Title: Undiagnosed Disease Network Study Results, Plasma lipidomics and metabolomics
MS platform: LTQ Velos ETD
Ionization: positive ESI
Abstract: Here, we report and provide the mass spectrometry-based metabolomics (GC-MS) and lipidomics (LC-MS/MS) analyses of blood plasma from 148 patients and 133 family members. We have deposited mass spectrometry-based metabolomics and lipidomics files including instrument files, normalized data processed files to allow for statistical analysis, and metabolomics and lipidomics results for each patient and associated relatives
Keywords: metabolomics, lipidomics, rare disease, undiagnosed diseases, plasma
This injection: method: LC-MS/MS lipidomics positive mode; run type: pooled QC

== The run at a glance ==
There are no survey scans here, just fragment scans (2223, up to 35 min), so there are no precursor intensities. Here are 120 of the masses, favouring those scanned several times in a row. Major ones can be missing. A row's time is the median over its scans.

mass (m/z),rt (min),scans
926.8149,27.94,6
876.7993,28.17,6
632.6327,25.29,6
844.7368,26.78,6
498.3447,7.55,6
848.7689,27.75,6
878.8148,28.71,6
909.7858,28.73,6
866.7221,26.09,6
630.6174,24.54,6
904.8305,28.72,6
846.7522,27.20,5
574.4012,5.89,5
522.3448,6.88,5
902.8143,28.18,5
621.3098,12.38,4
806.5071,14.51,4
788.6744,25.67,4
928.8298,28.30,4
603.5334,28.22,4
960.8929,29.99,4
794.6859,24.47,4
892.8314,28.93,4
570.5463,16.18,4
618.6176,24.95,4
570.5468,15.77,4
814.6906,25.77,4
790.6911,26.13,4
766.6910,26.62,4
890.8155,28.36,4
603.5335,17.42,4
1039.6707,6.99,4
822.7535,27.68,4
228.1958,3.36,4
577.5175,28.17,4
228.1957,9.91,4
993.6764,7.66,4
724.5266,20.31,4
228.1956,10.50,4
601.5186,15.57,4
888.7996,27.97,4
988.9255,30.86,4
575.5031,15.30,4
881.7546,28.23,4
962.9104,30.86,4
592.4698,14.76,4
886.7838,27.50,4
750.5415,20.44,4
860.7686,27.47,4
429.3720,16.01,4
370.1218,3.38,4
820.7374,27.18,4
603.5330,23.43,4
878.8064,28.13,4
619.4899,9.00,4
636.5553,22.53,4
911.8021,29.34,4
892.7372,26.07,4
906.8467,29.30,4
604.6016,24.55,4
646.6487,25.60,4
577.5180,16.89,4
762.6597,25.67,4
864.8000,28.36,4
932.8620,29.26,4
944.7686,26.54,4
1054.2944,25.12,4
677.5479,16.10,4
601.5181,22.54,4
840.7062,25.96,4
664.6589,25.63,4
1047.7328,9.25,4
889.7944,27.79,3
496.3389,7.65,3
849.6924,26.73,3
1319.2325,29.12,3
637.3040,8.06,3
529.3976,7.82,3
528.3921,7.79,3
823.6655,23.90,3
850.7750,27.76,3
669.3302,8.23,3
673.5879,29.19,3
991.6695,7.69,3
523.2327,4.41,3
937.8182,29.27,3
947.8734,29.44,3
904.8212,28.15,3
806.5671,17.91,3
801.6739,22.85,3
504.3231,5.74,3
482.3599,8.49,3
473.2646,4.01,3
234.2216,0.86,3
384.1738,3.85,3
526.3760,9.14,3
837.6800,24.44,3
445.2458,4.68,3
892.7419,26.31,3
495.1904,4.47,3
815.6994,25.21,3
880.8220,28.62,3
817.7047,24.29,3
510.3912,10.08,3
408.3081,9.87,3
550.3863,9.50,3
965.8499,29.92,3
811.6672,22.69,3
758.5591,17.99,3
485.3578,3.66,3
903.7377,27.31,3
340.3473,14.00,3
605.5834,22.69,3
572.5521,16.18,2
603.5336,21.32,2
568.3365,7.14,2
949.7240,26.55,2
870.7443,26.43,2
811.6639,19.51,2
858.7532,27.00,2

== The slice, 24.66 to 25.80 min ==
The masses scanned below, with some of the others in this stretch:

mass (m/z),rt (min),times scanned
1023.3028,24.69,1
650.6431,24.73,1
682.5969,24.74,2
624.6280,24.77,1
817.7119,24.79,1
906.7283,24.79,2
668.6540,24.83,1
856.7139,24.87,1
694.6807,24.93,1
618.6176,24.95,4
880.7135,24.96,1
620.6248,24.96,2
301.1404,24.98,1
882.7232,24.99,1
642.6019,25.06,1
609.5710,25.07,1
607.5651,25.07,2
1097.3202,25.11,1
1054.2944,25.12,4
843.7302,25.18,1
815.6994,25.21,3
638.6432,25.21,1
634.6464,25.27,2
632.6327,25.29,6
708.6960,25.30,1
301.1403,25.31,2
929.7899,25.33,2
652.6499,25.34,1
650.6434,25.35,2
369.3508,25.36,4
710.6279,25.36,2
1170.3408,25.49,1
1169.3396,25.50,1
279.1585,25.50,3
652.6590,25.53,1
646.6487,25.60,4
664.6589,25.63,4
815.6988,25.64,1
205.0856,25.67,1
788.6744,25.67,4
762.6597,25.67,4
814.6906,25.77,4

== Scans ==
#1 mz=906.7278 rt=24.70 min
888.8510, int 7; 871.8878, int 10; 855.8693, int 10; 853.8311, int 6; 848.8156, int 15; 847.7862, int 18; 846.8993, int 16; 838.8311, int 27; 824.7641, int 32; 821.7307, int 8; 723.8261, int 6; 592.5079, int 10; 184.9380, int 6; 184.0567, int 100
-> Tentative composition C54H101NO7P+. This scan alone may not settle the call.

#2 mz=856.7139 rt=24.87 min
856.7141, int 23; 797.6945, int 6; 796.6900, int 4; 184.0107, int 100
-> Tentative composition C50H99NO7P+. This scan alone may not settle the call. Some main peaks are unassigned, so the spectrum may be mixed.

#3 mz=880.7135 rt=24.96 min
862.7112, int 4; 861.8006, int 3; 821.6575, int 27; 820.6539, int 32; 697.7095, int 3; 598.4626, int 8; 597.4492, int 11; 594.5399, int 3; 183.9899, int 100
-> Tentative composition C52H99NO7P+. This scan alone may not settle the call.

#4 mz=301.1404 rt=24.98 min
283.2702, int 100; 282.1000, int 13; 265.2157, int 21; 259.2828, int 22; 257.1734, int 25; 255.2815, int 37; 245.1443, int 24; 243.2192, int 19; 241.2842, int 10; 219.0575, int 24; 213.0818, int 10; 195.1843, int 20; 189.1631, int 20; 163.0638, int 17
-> Tentative composition C16H22NaO4+. This scan alone may not settle the call. Some main peaks are unassigned, so the spectrum may be mixed.

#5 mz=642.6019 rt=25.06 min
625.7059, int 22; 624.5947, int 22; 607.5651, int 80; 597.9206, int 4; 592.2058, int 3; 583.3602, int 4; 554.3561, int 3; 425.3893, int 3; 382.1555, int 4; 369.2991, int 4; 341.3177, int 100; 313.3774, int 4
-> Tentative composition C39H80NO5+.

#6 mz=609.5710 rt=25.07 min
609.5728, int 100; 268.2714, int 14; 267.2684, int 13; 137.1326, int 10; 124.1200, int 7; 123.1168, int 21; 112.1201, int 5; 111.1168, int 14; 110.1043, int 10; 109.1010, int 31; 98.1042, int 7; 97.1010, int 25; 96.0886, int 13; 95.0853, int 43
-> Tentative formulas, best first: C41H73N2O+, score 0.42. Small ions: 137.1326 C10H17+, 123.1168 C9H15+, 111.1168 C8H15+, 109.1010 C8H13+, 97.1010 C7H13+, 95.0853 C7H11+.

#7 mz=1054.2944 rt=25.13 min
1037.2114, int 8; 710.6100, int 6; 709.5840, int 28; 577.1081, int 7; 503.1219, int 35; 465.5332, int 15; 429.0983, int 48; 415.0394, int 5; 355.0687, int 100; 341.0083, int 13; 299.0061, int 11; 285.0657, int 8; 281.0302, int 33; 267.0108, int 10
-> Likely siloxane background ion. This scan alone may not settle the call.

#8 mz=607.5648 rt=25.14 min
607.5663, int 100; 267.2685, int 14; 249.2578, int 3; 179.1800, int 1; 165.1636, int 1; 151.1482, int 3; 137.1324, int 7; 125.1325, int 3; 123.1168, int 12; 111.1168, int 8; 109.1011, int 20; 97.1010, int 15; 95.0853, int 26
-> Ion formula C39H75O4+; adduct and structure open. Class: Glycerolipids.
Assigned peaks:
m/z 95.0853 C7H11+
m/z 97.1010 C7H13+
m/z 109.1011 C8H13+
m/z 111.1168 C8H15+
m/z 123.1168 C9H15+
m/z 125.1325 C9H17+
m/z 137.1324 C10H17+
m/z 151.1482 C11H19+
m/z 165.1636 C12H21+
m/z 179.1800 C13H23+
m/z 249.2578 C18H33+
m/z 267.2685 C18H35O+
m/z 607.5663 precursor

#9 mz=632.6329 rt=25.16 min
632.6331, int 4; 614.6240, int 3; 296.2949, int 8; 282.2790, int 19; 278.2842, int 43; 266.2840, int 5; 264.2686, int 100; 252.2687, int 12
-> Level 3: Cer 42:1;O2 | C42H83NO3 | [M+H-H2O]+.
Assigned peaks:
m/z 252.2687 C17H34N+
m/z 264.2686 C18H34N+
m/z 266.2840 C18H36N+
m/z 278.2842 C19H36N+
m/z 282.2790 C18H36NO+
m/z 296.2949 C19H38NO+
m/z 632.6331 precursor

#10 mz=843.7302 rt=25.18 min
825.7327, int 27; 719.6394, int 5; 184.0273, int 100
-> Ion formula C49H100N2O6P+; adduct and structure open. This scan alone may not settle the call.

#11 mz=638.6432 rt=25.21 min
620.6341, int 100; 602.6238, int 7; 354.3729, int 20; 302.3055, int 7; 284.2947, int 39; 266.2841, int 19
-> Probably Cer 41:0;O2, C41H83NO3, as [M+H]+.
Assigned peaks:
m/z 266.2841 C18H36N+
m/z 284.2947 C18H38NO+
m/z 302.3055 C18H40NO2+
m/z 354.3729 C23H48NO+
m/z 602.6238 C41H80NO+ (loss of 2 H2O)
m/z 620.6341 C41H82NO2+ (loss of H2O)

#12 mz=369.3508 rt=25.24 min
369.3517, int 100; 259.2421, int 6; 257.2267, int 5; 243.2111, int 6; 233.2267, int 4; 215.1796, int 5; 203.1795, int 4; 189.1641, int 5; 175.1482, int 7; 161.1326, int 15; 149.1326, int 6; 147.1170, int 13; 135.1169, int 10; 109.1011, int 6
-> Ion formula C27H45+; adduct and structure open. Class: Steroids and steroid derivatives.
Assigned peaks:
m/z 109.1011 C8H13+
m/z 135.1169 C10H15+
m/z 147.1170 C11H15+
m/z 149.1326 C11H17+
m/z 161.1326 C12H17+
m/z 175.1482 C13H19+ (loss of C14H26)
m/z 189.1641 C14H21+ (loss of C13H24)
m/z 203.1795 C15H23+ (loss of C12H22)
m/z 215.1796 C16H23+ (loss of C11H22)
m/z 233.2267 C17H29+ (loss of C10H16)
m/z 243.2111 C18H27+ (loss of C9H18)
m/z 257.2267 C19H29+ (loss of C8H16)
m/z 259.2421 C19H31+ (loss of C8H14)
m/z 369.3517 precursor

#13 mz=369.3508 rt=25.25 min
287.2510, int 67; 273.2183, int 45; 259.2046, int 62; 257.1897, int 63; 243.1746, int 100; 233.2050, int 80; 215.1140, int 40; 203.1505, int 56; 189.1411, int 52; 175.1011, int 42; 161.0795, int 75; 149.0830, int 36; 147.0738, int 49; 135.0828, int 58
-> Tentative composition C27H45+. This scan alone may not settle the call. Some main peaks are unassigned, so the spectrum may be mixed.

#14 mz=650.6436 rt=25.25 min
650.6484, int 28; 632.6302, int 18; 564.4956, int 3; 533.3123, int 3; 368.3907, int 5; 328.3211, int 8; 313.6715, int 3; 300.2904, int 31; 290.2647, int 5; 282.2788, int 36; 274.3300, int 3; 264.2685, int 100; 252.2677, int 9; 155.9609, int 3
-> Comes out with scan 9, and the two masses fit one molecule, C42H83NO3, as [M+H-H2O]+ there and [M+H]+ here. ceramide; Cer 18:1;O2/24:0; C42H83NO3; [M+H]+.
Assigned peaks:
m/z 252.2677 C17H34N+
m/z 264.2685 C18H34N+
m/z 282.2788 C18H36NO+
m/z 300.2904 C18H38NO2+
m/z 328.3211 C20H42NO2+
m/z 650.6484 precursor

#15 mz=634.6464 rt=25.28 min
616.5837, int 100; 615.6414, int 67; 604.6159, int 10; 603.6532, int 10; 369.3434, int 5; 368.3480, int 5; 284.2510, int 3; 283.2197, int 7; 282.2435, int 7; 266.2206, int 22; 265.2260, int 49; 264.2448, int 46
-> Tentative composition C42H84NO2+. This scan alone may not settle the call. Some main peaks are unassigned, so the spectrum may be mixed.

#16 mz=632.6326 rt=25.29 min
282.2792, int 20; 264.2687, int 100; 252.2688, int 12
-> Ion formula C42H82NO2+; adduct and structure open. Class: Sphingolipids.
Assigned peaks:
m/z 252.2688 C17H34N+
m/z 264.2687 C18H34N+
m/z 282.2792 C18H36NO+

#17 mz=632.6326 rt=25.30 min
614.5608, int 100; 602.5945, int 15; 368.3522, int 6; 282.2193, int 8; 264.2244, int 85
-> Tentative composition C42H82NO2+. This scan alone may not settle the call. Some main peaks are unassigned, so the spectrum may be mixed.

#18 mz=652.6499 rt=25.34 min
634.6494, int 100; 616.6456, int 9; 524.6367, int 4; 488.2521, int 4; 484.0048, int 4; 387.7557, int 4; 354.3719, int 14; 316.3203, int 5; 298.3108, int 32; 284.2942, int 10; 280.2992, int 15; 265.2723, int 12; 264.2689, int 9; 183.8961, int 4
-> Tentative composition C42H84NO3+. What was isolated is the M+2 isotope of that ion.

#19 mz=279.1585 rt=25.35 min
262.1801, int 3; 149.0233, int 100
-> Tentatively Dibutyl phthalate, CCCCOC(=O)c1ccccc1C(=O)OCCCC or a related isomer (C16H22O4, [M+H]+). Class: Benzene and substituted derivatives.
Assigned peaks:
m/z 149.0233 C8H5O3+ (loss of C8H18O)

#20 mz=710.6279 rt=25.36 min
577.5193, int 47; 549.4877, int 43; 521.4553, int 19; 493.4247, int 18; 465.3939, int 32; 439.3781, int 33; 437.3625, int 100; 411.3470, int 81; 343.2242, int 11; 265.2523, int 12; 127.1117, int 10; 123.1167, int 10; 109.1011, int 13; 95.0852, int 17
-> Lipid: TG 40:1 (C43H80O6, [M+NH4]+). Sum composition; the individual chains are not resolved.
Assigned peaks:
m/z 95.0852 C7H11+
m/z 109.1011 C8H13+
m/z 123.1167 C9H15+
m/z 127.1117 C8H15O+
m/z 265.2523 C18H33O+
m/z 411.3470 C25H47O4+
m/z 437.3625 C27H49O4+
m/z 439.3781 C27H51O4+
m/z 465.3939 C29H53O4+
m/z 493.4247 C31H57O4+
m/z 521.4553 C33H61O4+ (loss of C10H23NO2)
m/z 549.4877 C35H65O4+ (loss of C8H19NO2)
m/z 577.5193 C37H69O4+ (loss of C6H15NO2)

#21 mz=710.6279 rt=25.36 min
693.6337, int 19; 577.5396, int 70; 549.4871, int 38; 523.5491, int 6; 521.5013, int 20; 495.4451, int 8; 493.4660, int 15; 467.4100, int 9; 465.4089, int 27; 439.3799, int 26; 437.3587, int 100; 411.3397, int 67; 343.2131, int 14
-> Ion formula C43H84NO6+; adduct and structure open. This scan alone may not settle the call.

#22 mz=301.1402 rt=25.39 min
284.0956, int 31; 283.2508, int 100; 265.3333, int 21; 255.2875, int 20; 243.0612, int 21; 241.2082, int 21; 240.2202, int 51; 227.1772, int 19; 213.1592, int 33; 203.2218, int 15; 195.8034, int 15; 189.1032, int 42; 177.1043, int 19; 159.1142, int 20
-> Tentative composition C16H22NaO4+. This scan alone may not settle the call. Some main peaks are unassigned, so the spectrum may be mixed.

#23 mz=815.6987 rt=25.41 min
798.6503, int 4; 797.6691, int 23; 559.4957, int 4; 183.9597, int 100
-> Tentative composition C47H96N2O6P+. Some main peaks are unassigned, so the spectrum may be mixed.

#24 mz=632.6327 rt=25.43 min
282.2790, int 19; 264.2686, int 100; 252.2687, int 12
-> Level 3: Cer 18:1;O2/24:0 | C42H83NO3 | [M+H-H2O]+. Double-bond positions are not determined.
Assigned peaks:
m/z 252.2687 C17H34N+
m/z 264.2686 C18H34N+
m/z 282.2790 C18H36NO+

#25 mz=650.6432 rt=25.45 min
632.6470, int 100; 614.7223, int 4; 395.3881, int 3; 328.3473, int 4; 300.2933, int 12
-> This mass peaks at the same time as that of scan 9, and together they fit one molecule, C42H83NO3, as [M+H-H2O]+ there and [M+H]+ here. So this ion is probably C42H84NO3+.

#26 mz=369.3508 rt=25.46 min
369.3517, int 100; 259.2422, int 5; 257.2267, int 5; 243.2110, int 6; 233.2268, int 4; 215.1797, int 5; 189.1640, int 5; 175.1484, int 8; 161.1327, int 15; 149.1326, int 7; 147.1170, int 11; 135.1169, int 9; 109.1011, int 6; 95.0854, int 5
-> Ion formula C27H45+; adduct and structure open. Class: Steroids and steroid derivatives.
Assigned peaks:
m/z 95.0854 C7H11+
m/z 109.1011 C8H13+
m/z 135.1169 C10H15+
m/z 147.1170 C11H15+
m/z 149.1326 C11H17+
m/z 161.1327 C12H17+
m/z 175.1484 C13H19+ (loss of C14H26)
m/z 189.1640 C14H21+ (loss of C13H24)
m/z 215.1797 C16H23+ (loss of C11H22)
m/z 233.2268 C17H29+ (loss of C10H16)
m/z 243.2110 C18H27+ (loss of C9H18)
m/z 257.2267 C19H29+ (loss of C8H16)
m/z 259.2422 C19H31+ (loss of C8H14)
m/z 369.3517 precursor

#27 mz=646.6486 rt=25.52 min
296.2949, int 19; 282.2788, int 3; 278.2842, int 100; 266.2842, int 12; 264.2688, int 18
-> Ion formula C43H84NO2+; adduct and structure open. Class: Sphingolipids.
Assigned peaks:
m/z 264.2688 C18H34N+
m/z 266.2842 C18H36N+
m/z 278.2842 C19H36N+
m/z 296.2949 C19H38NO+

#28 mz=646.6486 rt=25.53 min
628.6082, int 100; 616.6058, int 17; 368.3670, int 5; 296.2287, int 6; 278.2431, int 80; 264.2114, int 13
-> Ion formula C43H84NO2+; adduct and structure open. This scan alone may not settle the call. Some main peaks are unassigned, so the spectrum may be mixed.

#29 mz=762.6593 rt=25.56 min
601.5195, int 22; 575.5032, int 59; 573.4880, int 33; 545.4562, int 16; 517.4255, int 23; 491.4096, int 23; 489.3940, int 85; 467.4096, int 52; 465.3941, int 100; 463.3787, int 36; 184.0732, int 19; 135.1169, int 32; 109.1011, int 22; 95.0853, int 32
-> [M+NH4]+ of TG 44:3, C47H84O6 (rule-based lipid annotation).
Assigned peaks:
m/z 95.0853 C7H11+
m/z 109.1011 C8H13+
m/z 135.1169 C10H15+
m/z 463.3787 C29H51O4+
m/z 465.3941 C29H53O4+
m/z 467.4096 C29H55O4+
m/z 489.3940 C31H53O4+
m/z 491.4096 C31H55O4+
m/z 517.4255 C33H57O4+
m/z 545.4562 C35H61O4+
m/z 573.4880 C37H65O4+ (loss of C10H23NO2)
m/z 575.5032 C37H67O4+ (loss of C10H21NO2)
m/z 601.5195 C39H69O4+ (loss of C8H19NO2)

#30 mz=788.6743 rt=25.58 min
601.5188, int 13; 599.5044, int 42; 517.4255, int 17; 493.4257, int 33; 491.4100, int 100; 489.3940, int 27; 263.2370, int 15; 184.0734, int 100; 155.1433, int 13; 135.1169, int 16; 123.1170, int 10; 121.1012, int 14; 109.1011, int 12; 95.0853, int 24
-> Lipid: TG 46:4 (C49H86O6, [M+NH4]+). Sum composition; the individual chains are not resolved.
Assigned peaks:
m/z 95.0853 C7H11+
m/z 109.1011 C8H13+
m/z 121.1012 C9H13+
m/z 123.1170 C9H15+
m/z 135.1169 C10H15+
m/z 155.1433 C10H19O+
m/z 263.2370 C18H31O+
m/z 489.3940 C31H53O4+
m/z 491.4100 C31H55O4+
m/z 493.4257 C31H57O4+
m/z 517.4255 C33H57O4+
m/z 599.5044 C39H67O4+ (loss of C10H23NO2)
m/z 601.5188 C39H69O4+ (loss of C10H21NO2)

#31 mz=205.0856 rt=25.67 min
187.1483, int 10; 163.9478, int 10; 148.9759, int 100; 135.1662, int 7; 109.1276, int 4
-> Tentative composition C12H13O3+. This scan alone may not settle the call. Some main peaks are unassigned, so the spectrum may be mixed.

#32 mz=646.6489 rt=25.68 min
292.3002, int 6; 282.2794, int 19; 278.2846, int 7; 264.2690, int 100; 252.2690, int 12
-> The fragments point to ceramide: Cer 18:1;O2/25:0, C43H85NO3, [M+H-H2O]+. Double-bond positions are not determined.
Assigned peaks:
m/z 252.2690 C17H34N+
m/z 264.2690 C18H34N+
m/z 278.2846 C19H36N+
m/z 282.2794 C18H36NO+
m/z 292.3002 C20H38N+

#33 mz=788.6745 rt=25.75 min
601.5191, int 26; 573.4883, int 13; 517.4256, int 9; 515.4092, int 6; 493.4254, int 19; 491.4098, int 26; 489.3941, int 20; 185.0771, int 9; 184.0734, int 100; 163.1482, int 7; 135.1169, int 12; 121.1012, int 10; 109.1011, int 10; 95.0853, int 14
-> triacylglycerol; TG 46:4; C49H86O6; [M+NH4]+.
Assigned peaks:
m/z 95.0853 C7H11+
m/z 109.1011 C8H13+
m/z 121.1012 C9H13+
m/z 135.1169 C10H15+
m/z 163.1482 C12H19+
m/z 489.3941 C31H53O4+
m/z 491.4098 C31H55O4+
m/z 493.4254 C31H57O4+
m/z 515.4092 C33H55O4+
m/z 517.4256 C33H57O4+
m/z 573.4883 C37H65O4+
m/z 601.5191 C39H69O4+ (loss of C10H21NO2)

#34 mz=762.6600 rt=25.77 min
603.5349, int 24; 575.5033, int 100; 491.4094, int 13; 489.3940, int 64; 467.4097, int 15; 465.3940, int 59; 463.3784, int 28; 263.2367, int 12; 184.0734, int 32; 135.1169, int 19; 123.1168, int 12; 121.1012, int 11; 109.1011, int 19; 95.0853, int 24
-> Lipid: TG 44:3 (C47H84O6, [M+NH4]+). Sum composition; the individual chains are not resolved.
Assigned peaks:
m/z 95.0853 C7H11+
m/z 109.1011 C8H13+
m/z 121.1012 C9H13+
m/z 123.1168 C9H15+
m/z 135.1169 C10H15+
m/z 263.2367 C18H31O+
m/z 463.3784 C29H51O4+
m/z 465.3940 C29H53O4+
m/z 467.4097 C29H55O4+
m/z 489.3940 C31H53O4+
m/z 491.4094 C31H55O4+
m/z 575.5033 C37H67O4+ (loss of C10H21NO2)
m/z 603.5349 C39H71O4+ (loss of C8H17NO2)

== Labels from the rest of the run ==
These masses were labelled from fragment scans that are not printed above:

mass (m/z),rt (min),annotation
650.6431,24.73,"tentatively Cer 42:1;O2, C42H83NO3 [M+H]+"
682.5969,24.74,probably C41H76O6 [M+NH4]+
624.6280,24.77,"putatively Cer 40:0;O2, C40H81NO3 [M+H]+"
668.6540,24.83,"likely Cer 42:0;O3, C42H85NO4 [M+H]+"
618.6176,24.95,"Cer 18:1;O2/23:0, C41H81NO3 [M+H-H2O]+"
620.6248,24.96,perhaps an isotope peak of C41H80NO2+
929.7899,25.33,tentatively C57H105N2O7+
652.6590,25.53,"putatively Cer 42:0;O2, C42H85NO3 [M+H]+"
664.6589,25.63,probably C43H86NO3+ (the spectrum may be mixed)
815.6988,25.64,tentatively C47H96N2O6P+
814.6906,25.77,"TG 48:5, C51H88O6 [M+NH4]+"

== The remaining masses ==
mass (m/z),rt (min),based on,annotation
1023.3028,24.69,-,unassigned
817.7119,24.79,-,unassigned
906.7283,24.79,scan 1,tentatively C54H101NO7P+
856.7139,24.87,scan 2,tentatively C50H99NO7P+ (the spectrum may be mixed)
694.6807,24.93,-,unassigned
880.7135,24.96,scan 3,tentatively C52H99NO7P+
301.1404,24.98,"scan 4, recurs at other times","tentatively C16H22NaO4+ (the spectrum may be mixed) (perhaps background, or a peak's tail)"
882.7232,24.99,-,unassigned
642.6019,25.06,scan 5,tentatively C39H80NO5+
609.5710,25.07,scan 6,unassigned
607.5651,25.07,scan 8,C39H75O4+
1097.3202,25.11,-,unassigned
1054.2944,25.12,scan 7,probably a siloxane background ion
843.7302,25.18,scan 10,probably C49H100N2O6P+
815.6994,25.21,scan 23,tentatively C47H96N2O6P+ (the spectrum may be mixed)
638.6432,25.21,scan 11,"likely Cer 41:0;O2, C41H83NO3 [M+H]+"
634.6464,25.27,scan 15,tentatively C42H84NO2+ (the spectrum may be mixed)
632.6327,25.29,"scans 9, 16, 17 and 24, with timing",probably [M+H-H2O]+ of the molecule that gives 650.6434 (Cer 18:1;O2/24:0)
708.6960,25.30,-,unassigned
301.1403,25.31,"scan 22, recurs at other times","tentatively C16H22NaO4+ (the spectrum may be mixed) (perhaps background, or a peak's tail)"
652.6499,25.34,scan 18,perhaps an isotope peak of C42H84NO3+
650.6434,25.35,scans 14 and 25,"Cer 18:1;O2/24:0, C42H83NO3 [M+H]+"
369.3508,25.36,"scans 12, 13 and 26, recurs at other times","C27H45+ (perhaps background, or a peak's tail)"
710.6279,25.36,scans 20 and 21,"TG 40:1, C43H80O6 [M+NH4]+"
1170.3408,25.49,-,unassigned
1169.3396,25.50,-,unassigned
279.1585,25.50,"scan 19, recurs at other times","tentatively Dibutyl phthalate or an isomer, C16H22O4 [M+H]+, usually a lab contaminant (perhaps background, or a peak's tail)"
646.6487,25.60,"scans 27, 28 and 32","Cer 18:1;O2/25:0, C43H85NO3 [M+H-H2O]+"
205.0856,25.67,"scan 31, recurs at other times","tentatively C12H13O3+ (the spectrum may be mixed) (perhaps background, or a peak's tail)"
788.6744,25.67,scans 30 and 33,"TG 46:4, C49H86O6 [M+NH4]+"
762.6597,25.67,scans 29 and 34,"TG 44:3, C47H84O6 [M+NH4]+"

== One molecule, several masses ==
- At 25.35 min, 2 masses probably come from one molecule, Cer 18:1;O2/24:0 (C42H83NO3): 650.6434 [M+H]+ and 632.6327 [M+H-H2O]+.